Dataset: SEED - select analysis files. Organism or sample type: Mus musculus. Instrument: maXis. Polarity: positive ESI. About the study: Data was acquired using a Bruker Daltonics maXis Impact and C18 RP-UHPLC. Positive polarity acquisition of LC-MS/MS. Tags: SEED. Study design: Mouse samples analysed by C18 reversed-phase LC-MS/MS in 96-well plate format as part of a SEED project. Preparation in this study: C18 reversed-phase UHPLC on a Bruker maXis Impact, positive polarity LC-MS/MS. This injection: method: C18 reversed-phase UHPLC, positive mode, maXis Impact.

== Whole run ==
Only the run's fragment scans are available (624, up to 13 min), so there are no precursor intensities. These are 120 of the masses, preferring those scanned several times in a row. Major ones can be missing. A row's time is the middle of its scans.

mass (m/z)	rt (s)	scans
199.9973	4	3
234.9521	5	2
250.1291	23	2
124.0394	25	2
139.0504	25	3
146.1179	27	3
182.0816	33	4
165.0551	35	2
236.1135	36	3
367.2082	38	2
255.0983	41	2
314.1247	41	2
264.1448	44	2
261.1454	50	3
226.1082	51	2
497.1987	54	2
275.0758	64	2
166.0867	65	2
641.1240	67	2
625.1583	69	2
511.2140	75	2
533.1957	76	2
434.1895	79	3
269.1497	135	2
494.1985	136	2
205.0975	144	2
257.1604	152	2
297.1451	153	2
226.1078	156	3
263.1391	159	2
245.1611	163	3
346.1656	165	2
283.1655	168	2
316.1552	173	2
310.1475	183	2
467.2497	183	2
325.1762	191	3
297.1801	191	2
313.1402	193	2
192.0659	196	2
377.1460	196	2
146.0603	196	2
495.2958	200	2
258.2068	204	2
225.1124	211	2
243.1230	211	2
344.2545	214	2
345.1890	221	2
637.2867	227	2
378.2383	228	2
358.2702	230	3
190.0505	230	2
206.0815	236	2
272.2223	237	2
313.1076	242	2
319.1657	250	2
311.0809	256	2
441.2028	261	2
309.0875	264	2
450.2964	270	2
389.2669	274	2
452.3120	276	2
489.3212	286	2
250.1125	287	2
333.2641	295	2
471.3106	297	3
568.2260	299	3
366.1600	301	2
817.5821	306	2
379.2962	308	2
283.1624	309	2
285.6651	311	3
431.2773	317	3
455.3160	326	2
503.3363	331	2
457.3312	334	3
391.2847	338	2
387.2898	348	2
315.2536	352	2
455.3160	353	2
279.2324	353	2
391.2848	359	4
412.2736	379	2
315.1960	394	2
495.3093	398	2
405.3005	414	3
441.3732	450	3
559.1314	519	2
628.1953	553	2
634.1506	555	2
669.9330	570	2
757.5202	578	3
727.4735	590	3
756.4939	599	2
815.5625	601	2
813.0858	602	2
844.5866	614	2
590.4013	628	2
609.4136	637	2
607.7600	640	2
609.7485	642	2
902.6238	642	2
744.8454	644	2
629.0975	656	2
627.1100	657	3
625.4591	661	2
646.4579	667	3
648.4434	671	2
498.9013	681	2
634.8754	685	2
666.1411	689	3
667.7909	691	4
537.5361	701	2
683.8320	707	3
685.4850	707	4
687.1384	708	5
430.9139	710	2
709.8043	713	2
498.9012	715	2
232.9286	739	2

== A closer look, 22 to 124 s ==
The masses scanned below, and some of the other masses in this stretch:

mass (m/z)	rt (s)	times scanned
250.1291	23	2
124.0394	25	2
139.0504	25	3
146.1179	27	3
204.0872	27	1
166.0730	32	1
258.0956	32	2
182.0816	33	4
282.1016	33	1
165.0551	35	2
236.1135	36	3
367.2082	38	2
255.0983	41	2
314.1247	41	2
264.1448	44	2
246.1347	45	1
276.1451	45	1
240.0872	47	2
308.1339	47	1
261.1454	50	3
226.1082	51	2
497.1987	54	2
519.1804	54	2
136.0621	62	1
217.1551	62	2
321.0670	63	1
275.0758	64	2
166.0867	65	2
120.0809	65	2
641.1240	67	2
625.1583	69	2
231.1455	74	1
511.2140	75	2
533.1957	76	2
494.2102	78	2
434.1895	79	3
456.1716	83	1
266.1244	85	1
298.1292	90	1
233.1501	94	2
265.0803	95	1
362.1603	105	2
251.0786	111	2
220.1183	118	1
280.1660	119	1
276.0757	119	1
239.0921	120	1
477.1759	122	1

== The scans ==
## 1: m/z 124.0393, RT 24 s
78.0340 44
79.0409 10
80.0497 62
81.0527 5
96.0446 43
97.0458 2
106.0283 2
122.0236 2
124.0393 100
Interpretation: Ion formula C6H6NO2+; adduct and structure open. Confidence 1.00.
Annotated peaks: 78.0340 C5H4N+ (CH2O2 lost) | 79.0409 C5H5N+• | 80.0497 C5H6N+ (CO2 lost) | 96.0446 C5H6NO+ (CO lost) | 124.0393 C6H6NO2+ (precursor)

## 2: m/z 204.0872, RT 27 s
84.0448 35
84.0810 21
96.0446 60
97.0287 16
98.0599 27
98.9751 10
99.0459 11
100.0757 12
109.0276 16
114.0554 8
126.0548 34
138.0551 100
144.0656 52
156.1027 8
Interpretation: Ion formula C8H14NO5+; adduct and structure open. Confidence 1.00.
Annotated peaks: 84.0448 C4H6NO+ | 84.0810 C5H10N+ | 96.0446 C5H6NO+ | 97.0287 C5H5O2+ | 98.0599 C5H8NO+ | 100.0757 C5H10NO+ | 109.0276 C6H5O2+ | 114.0554 C5H8NO2+ (C3H6O3 lost) | 126.0548 C6H8NO2+ (C2H6O3 lost) | 138.0551 C7H8NO2+ | 144.0656 C6H10NO3+ (C2H4O2 lost)

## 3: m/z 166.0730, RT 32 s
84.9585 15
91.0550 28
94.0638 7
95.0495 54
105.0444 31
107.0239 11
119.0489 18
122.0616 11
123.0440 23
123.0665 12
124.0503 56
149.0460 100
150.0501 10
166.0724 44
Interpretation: Likely formula C6H7N5O ([M+H]+, ion C6H8N5O+). Confidence 0.96. Likely class: Imidazopyrimidines.
Annotated peaks: 107.0239 C5H3N2O+ (CH5N3 lost) | 123.0665 C5H7N4+ (HNCO lost) | 124.0503 C5H6N3O+ (CH2N2 lost) | 149.0460 C6H5N4O+ (NH3 lost) | 166.0724 C6H8N5O+ (precursor)
Candidates for C6H7N5O [M+H]+, with the chance of each: 7-MeG, Cn1cnc2nc(N)nc(O)c21, p=34% | 1-Methylguanine, Cn1c(N)nc2nc[nH]c2c1=O, p=5% | other, p=61%

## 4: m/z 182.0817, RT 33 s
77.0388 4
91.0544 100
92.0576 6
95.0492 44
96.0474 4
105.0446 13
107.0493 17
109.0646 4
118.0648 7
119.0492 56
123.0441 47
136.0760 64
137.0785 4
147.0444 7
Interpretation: Neutral formula C9H11NO3 ([M+H]+); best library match Tyrosine, SMILES c1cc(O)ccc1CC(N)C(=O)O.
Annotated peaks: 77.0388 C6H5+ phenyl | 91.0544 C7H7+ benzyl/tropylium | 95.0492 C6H7O+ (C3H5NO2 lost) | 107.0493 C7H7O+ hydroxybenzyl | 109.0646 C7H9O+ (C2H3NO2 lost) | 118.0648 C8H8N+ (CH2O2 + H2O lost) | 119.0492 C8H7O+ (CH5NO2 lost) | 123.0441 C7H7O2+ (C2H5NO lost) | 136.0760 C8H10NO+ tyrosine immonium | 147.0444 C9H7O2+ (H2O + NH3 lost)

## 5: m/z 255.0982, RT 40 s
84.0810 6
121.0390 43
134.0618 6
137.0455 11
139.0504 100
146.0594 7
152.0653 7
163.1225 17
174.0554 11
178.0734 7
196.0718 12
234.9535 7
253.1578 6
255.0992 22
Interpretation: Ion formula C11H15N2O5+; adduct and structure open. Confidence 0.96.
Annotated peaks: 84.0810 C5H10N+ | 121.0390 C6H5N2O+ | 137.0455 C4H9O5+ | 139.0504 C6H7N2O2+ | 146.0594 C9H8NO+ | 174.0554 C10H8NO2+ | 255.0992 C11H15N2O5+ (precursor)

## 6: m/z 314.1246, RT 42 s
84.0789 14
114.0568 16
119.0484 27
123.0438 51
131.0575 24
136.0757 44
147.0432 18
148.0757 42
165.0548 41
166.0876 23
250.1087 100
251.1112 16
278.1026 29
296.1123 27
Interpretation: Likely formula C14H19NO7 ([M+H]+, ion C14H20NO7+). Confidence 0.95. Likely class: Carboxylic acids and derivatives.
Annotated peaks: 119.0484 C8H7O+ | 123.0438 C7H7O2+ | 136.0757 C8H10NO+ | 147.0432 C9H7O2+ | 148.0757 C9H10NO+ | 165.0548 C9H9O3+ | 278.1026 C14H16NO5+ (2 H2O lost) | 296.1123 C14H18NO6+ (H2O lost)
Candidates for C14H19NO7 [M+H]+, with the chance of each: O=C(O)C(Cc1ccc(O)cc1)NCC1(O)OCC(O)C1O (in silico), p=14% | O=C(O)C(Cc1ccc(O)cc1)NCC(=O)C(O)C(O)CO (in silico), p=7% | other, p=79%

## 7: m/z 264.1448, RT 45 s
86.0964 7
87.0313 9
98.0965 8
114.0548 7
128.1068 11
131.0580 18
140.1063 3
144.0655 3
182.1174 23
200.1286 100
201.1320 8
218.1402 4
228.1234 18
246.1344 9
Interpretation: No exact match. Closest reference: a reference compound, CC(C)(C)C(N)C(=O)OCC(=O)C(O)C(O)C(O)CO ([M+H]+ 294.1547), shifted by -30.0106 (-CH2O). That gives C11H21NO6 ([M+H]+). The formula is firmer than the structure.
Annotated peaks: 86.0964 C5H12N+ | 98.0965 C6H12N+ | 128.1068 C7H14NO+ | 140.1063 C8H14NO+ | 182.1174 C10H16NO2+ | 200.1286 C10H18NO3+ (CH2O2 + H2O lost) | 228.1234 C11H18NO4+ (2 H2O lost) | 246.1344 C11H20NO5+ (H2O lost)

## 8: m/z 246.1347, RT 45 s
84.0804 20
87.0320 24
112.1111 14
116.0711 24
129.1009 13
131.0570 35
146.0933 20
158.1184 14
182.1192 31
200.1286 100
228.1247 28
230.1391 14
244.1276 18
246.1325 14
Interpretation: Elutes with scan 7, and the two masses fit one molecule, C11H21NO6, as [M+H]+ there and [M+H-H2O]+ here. That would make the ion C11H20NO5+.
Annotated peaks: 84.0804 C5H10N+ | 116.0711 C5H10NO2+ | 158.1184 C8H16NO2+ (C3H4O3 lost) | 200.1286 C10H18NO3+ (CH2O2 lost)

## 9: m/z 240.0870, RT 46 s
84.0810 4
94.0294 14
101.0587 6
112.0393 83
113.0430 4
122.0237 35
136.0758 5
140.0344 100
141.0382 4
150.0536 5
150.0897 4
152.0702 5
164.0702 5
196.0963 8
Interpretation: Likely formula C11H13NO5 ([M+H]+, ion C11H14NO5+). Confidence 0.95. Likely class: Pyridines and derivatives.
Annotated peaks: 84.0810 C5H10N+ | 94.0294 C5H4NO+ | 112.0393 C5H6NO2+ | 122.0237 C6H4NO2+ | 136.0758 C8H10NO+ | 140.0344 C6H6NO3+ | 152.0702 C8H10NO2+ (C3H4O3 lost) | 164.0702 C9H10NO2+ (C2H4O3 lost) | 196.0963 C10H14NO3+ (CO2 lost)

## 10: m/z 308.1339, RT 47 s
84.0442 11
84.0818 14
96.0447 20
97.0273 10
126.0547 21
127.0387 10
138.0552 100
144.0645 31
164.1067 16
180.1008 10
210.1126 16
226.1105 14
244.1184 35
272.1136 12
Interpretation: Likely formula C12H21NO8 ([M+H]+, ion C12H22NO8+). Confidence 0.95.
Annotated peaks: 84.0442 C4H6NO+ | 84.0818 C5H10N+ | 96.0447 C5H6NO+ | 126.0547 C6H8NO2+ | 127.0387 C6H7O3+ | 138.0552 C7H8NO2+ | 164.1067 C10H14NO+ | 210.1126 C11H16NO3+ | 244.1184 C11H18NO5+ (CH2O2 + H2O lost) | 272.1136 C12H18NO6+ (2 H2O lost)

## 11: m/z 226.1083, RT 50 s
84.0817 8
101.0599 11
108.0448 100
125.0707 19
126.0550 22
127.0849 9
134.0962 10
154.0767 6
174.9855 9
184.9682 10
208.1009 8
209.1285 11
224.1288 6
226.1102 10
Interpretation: Best ion formula, uncertain: C11H16NO4+. The call may need more than this one scan. Confidence 0.70.
Annotated peaks: 84.0817 C5H10N+ | 101.0599 C5H9O2+ | 108.0448 C6H6NO+ | 126.0550 C6H8NO2+ | 134.0962 C9H12N+ (C2H4O4 lost)

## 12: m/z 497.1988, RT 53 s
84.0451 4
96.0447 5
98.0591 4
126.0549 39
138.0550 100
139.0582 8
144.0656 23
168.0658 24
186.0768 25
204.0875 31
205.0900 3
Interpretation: C19H32N2O13, seen as [M+H]+. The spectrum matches (NAG)(NAM)-None, OC1C(CO)OC(OC2C(CO)OC(O)C(NC(C)=O)C2OC(C)C(=O)O)C(NC(C)=O)C1O (MSI level 2).
Annotated peaks: 84.0451 C4H6NO+ | 98.0591 C5H8NO+ | 126.0549 C6H8NO2+ | 138.0550 C7H8NO2+ | 144.0656 C6H10NO3+ | 168.0658 C8H10NO3+ | 186.0768 C8H12NO4+ | 204.0875 C8H14NO5+ HexNAc oxonium

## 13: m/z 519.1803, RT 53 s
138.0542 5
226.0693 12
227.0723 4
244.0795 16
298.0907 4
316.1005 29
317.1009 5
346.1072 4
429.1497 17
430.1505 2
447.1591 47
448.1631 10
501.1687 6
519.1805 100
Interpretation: Elutes with scan 12, and together they fit one molecule, C19H32N2O13, as [M+H]+ there and [M+Na]+ here. Likely (NAG)(NAM)-None, CC(=O)NC1C(OC2C(CO)OC(O)C(NC(C)=O)C2OC(C)C(=O)O)OC(CO)C(O)C1O (C19H32N2O13, [M+Na]+). Confidence 0.72.
Annotated peaks: 138.0542 C7H8NO2+ | 226.0693 C8H13NNaO5+ | 244.0795 C8H15NNaO6+ | 298.0907 C11H17NNaO7+ | 316.1005 C11H19NNaO8+ | 447.1591 C16H28N2NaO11+ (C3H4O2 lost) | 501.1687 C19H30N2NaO12+ (H2O lost) | 519.1805 C19H32N2NaO13+ (precursor)
Candidates for C19H32N2O13 [M+Na]+, with the chance of each: (NAG)(NAM)-None, CC(=O)NC1C(OC2C(CO)OC(O)C(NC(C)=O)C2OC(C)C(=O)O)OC(CO)C(O)C1O, p=72% | CC(=O)NC(C=O)C(OC(C)C(=O)O)C(OC1OC(CO)C(O)C(O)C1NC(C)=O)C(O)CO, p=10% | beta-MurNAc-(1->4)-GlcpNAc, CC(=O)NC1C(O)OC(CO)C(OC2OC(CO)C(O)C(OC(C)C(=O)O)C2NC(C)=O)C1O, p=3% | other, p=15%

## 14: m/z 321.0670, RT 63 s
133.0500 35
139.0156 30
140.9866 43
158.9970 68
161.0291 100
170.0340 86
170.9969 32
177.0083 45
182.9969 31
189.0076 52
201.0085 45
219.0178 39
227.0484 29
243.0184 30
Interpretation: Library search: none. No formula scored well.

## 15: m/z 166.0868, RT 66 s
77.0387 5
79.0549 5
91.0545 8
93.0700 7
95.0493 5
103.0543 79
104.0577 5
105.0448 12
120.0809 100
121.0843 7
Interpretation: Level 2: Phenylalanine | C9H11NO2 | [M+H]+ | NC(Cc1ccccc1)C(=O)O.
Annotated peaks: 79.0549 C6H7+ (C3H5NO2 lost) | 91.0545 C7H7+ benzyl/tropylium | 93.0700 C7H9+ (C2H3NO2 lost) | 95.0493 C6H7O+ (C3H5NO lost) | 103.0543 C8H7+ (CH5NO2 lost) | 120.0809 C8H10N+ phenylalanine immonium

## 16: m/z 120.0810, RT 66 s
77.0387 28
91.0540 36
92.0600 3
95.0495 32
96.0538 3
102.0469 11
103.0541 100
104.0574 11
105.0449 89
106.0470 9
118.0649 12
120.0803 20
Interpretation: Ion formula C8H10N+; adduct and structure open. May be an in-source fragment. Confidence 1.00.
Annotated peaks: 77.0387 C6H5+ (C2H5N lost) | 91.0540 C7H7+ (CH3N lost) | 102.0469 C8H6+• | 103.0541 C8H7+ (NH3 lost) | 120.0803 C8H10N+ (precursor)

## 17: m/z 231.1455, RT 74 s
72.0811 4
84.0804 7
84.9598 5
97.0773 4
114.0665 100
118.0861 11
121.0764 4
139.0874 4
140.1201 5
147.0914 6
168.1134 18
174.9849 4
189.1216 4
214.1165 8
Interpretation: Likely formula C9H18N4O3 ([M+H]+, ion C9H19N4O3+). Confidence 0.94. Likely class: Carboxylic acids and derivatives.
Annotated peaks: 72.0811 C4H10N+ | 84.0804 C5H10N+ | 114.0665 C4H8N3O+ | 118.0861 C5H12NO2+ | 139.0874 C7H11N2O+ (C2H8N2O2 lost) | 168.1134 C8H14N3O+ (CH5NO2 lost)
Candidates for C9H18N4O3 [M+H]+, with the chance of each: CC(C)C(NC(=O)CN(C)C(=N)N)C(=O)O, p=36% | CC(NC(=N)N)C(=O)NC(C(=O)O)C(C)C (in silico), p=10% | other, p=54%

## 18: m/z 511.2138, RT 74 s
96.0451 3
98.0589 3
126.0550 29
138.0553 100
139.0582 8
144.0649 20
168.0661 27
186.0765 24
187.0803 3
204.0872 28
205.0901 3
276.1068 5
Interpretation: Ion formula C20H35N2O13+; adduct and structure open. Confidence 1.00.
Annotated peaks: 126.0550 C6H8NO2+ | 138.0553 C7H8NO2+ | 144.0649 C6H10NO3+ | 168.0661 C8H10NO3+ | 186.0765 C8H12NO4+ | 204.0872 C8H14NO5+ | 276.1068 C11H18NO7+

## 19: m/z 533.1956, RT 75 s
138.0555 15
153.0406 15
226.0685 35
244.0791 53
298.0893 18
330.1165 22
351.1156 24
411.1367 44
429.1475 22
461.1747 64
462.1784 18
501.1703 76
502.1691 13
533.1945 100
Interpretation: Likely formula C20H34N2O13 ([M+Na]+, ion C20H34N2NaO13+). Confidence 0.96. Likely class: Organooxygen compounds.
Annotated peaks: 138.0555 C7H8NO2+ | 226.0685 C8H13NNaO5+ | 244.0791 C8H15NNaO6+ | 298.0893 C11H17NNaO7+ | 330.1165 C12H21NNaO8+ | 351.1156 C14H20N2NaO7+ | 411.1367 C16H24N2NaO9+ | 429.1475 C16H26N2NaO10+ | 461.1747 C17H30N2NaO11+ (C3H4O2 lost) | 501.1703 C19H30N2NaO12+ (CH4O lost) | 533.1945 C20H34N2NaO13+ (precursor)
Candidates for C20H34N2O13 [M+Na]+, with the chance of each: COC1OC(CO)C(OC2OC(CO)C(O)C(O)C2NC(C)=O)C(OC(C)C(=O)O)C1NC(C)=O (in silico), p=18% | other, p=82%

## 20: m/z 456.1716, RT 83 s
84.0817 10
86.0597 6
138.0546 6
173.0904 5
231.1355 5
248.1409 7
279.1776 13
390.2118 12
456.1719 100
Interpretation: Likely formula C17H31N5O4S2 ([M+Na]+, ion C17H31N5NaO4S2+). This ion alone may not settle the call. Confidence 0.81.
Annotated peaks: 84.0817 C5H10N+ | 86.0597 C4H8NO+ | 138.0546 C7H8NO2+ | 173.0904 C5H14N2NaO3+ | 231.1355 C13H20NaO2+ | 390.2118 C17H29N5NaO4+ (H2S2 lost) | 456.1719 C17H31N5NaO4S2+ (precursor)

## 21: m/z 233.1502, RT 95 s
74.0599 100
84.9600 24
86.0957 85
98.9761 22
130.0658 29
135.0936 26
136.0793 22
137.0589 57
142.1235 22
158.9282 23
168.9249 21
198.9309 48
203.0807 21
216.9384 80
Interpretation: Best ion formula, uncertain: C10H21N2O4+. Much of the strong signal is not assigned to this ion.

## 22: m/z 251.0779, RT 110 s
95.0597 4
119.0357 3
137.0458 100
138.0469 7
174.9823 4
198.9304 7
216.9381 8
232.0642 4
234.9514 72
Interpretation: Best ion formula, uncertain: C10H11N4O4+. Confidence 0.65.
Annotated peaks: 137.0458 C5H5N4O+
Candidates, with the chance of each: O=c1[nH]cnc2c1ncn2C1C=C(O)C(CO)O1 as [M+H]+ (in silico), p=10% | Inosine, O=c1nc[nH]c2c1ncn2C1OC(CO)C(O)C1O as [M+H-H2O]+, p=7% | O=c1[nH]cnc2c1ncn2C1OC(CO)=CC1O as [M+H]+, p=7% | other, p=76%

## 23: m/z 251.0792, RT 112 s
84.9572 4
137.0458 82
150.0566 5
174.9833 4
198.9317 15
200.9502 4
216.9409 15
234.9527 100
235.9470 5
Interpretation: Best ion formula, uncertain: C10H11N4O4+. Much of the strong signal is not assigned to this ion.

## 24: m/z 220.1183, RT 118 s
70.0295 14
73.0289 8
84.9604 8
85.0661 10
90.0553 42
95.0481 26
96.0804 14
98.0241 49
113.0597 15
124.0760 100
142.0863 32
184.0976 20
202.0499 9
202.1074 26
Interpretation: Tentative: pantothenic acid (C9H17NO5, [M+H]+), CC(C)(CO)C(O)C(=O)NCCC(=O)O, or a close isomer.
Annotated peaks: 70.0295 C3H4NO+ | 73.0289 C3H5O2+ | 90.0553 C3H8NO2+ | 96.0804 C6H10N+ | 98.0241 C4H4NO2+ | 113.0597 C6H9O2+ | 124.0760 C7H10NO+ | 142.0863 C7H12NO2+ (C2H6O3 lost) | 184.0976 C9H14NO3+ (2 H2O lost) | 202.1074 C9H16NO4+ (H2O lost)

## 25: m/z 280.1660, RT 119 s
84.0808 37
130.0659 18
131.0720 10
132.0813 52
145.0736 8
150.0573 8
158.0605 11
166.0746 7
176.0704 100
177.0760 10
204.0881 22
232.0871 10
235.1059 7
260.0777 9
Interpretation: Ion formula C14H22N3O3+; adduct and structure open. Confidence 0.96.
Annotated peaks: 84.0808 C5H10N+ | 130.0659 C9H8N+ | 131.0720 C9H9N+• | 132.0813 C9H10N+ | 176.0704 C10H10NO2+

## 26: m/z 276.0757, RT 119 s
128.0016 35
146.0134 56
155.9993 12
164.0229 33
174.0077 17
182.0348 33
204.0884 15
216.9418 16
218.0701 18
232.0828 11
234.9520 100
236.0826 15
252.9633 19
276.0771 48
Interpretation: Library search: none. No formula scored well.

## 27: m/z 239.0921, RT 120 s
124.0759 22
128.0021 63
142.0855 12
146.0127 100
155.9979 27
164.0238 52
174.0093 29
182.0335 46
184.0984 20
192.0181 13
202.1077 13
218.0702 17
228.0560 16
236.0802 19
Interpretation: Probably not a sample metabolite as such: calcium adduct ion, CaC6H19N2O5+. Confidence 0.64.

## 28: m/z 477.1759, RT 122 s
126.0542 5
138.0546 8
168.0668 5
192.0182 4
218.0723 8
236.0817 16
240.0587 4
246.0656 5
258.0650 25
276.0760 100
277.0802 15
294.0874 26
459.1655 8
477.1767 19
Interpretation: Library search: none. Formula candidates: C23H24F3N4O4+ 0.12. Low-mass fragments fit 138.0546 C7H8NO2+.

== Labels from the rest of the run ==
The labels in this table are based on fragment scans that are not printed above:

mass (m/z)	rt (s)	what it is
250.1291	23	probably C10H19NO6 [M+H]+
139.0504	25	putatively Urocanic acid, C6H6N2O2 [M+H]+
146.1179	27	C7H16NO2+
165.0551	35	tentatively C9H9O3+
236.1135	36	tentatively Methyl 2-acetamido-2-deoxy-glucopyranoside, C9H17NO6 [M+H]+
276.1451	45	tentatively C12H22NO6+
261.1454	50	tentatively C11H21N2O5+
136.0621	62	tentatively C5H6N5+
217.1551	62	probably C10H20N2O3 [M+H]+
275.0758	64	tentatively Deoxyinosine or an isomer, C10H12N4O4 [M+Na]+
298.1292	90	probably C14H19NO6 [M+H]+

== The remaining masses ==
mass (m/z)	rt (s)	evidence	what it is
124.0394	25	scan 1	C6H6NO2+
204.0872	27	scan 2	C8H14NO5+
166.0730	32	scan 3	probably C6H7N5O [M+H]+
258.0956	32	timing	probably [M+Na]+ of the molecule that gives 236.1135 (tentatively Methyl 2-acetamido-2-deoxy-glucopyranoside)
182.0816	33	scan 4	putatively Tyrosine, C9H11NO3 [M+H]+
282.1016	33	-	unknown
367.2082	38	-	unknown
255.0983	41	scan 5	C11H15N2O5+
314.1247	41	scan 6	probably C14H19NO7 [M+H]+
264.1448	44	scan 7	probably C11H21NO6 [M+H]+
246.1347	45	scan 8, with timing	probably [M+H-H2O]+ of the molecule that gives 264.1448 (C11H21NO6)
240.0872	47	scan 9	probably C11H13NO5 [M+H]+
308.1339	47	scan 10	probably C12H21NO8 [M+H]+
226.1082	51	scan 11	tentatively C11H16NO4+
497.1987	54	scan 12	putatively (NAG)(NAM)-None, C19H32N2O13 [M+H]+
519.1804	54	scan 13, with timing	probably [M+Na]+ of the molecule that gives 497.1987 (putatively (NAG)(NAM)-None)
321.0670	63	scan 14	unknown
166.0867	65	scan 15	putatively Phenylalanine, C9H11NO2 [M+H]+
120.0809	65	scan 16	C8H10N+
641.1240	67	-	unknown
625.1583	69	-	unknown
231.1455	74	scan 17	probably C9H18N4O3 [M+H]+
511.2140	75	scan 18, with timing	probably [M+H]+ of the molecule that gives 533.1957 (C20H34N2O13)
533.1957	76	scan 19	probably C20H34N2O13 [M+Na]+
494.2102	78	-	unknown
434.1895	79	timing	probably [M+H]+ of the molecule that gives 456.1716 (C17H31N5O4S2)
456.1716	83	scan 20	probably C17H31N5O4S2 [M+Na]+
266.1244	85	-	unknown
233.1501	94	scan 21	tentatively C10H21N2O4+ (the spectrum may be mixed)
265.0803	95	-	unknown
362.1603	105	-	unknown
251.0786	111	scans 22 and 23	tentatively C10H11N4O4+
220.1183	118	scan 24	tentatively pantothenic acid or an isomer, C9H17NO5 [M+H]+
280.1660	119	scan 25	C14H22N3O3+
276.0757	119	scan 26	unknown
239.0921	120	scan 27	probably a calcium adduct ion
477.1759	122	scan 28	unknown

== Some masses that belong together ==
- At 36 s, 2 masses probably come from one molecule, tentatively Methyl 2-acetamido-2-deoxy-glucopyranoside (C9H17NO6): 236.1135 [M+H]+ and 258.0956 [M+Na]+.
- At 44 s, 2 masses probably come from one molecule, C11H21NO6: 264.1448 [M+H]+ and 246.1347 [M+H-H2O]+.
- At 54 s, 2 masses probably come from one molecule, putatively (NAG)(NAM)-None (C19H32N2O13): 497.1987 [M+H]+ and 519.1804 [M+Na]+.
- At 76 s, 2 masses probably come from one molecule, C20H34N2O13: 533.1957 [M+Na]+ and 511.2140 [M+H]+.
- At 83 s, 2 masses probably come from one molecule, C17H31N5O4S2: 456.1716 [M+Na]+ and 434.1895 [M+H]+.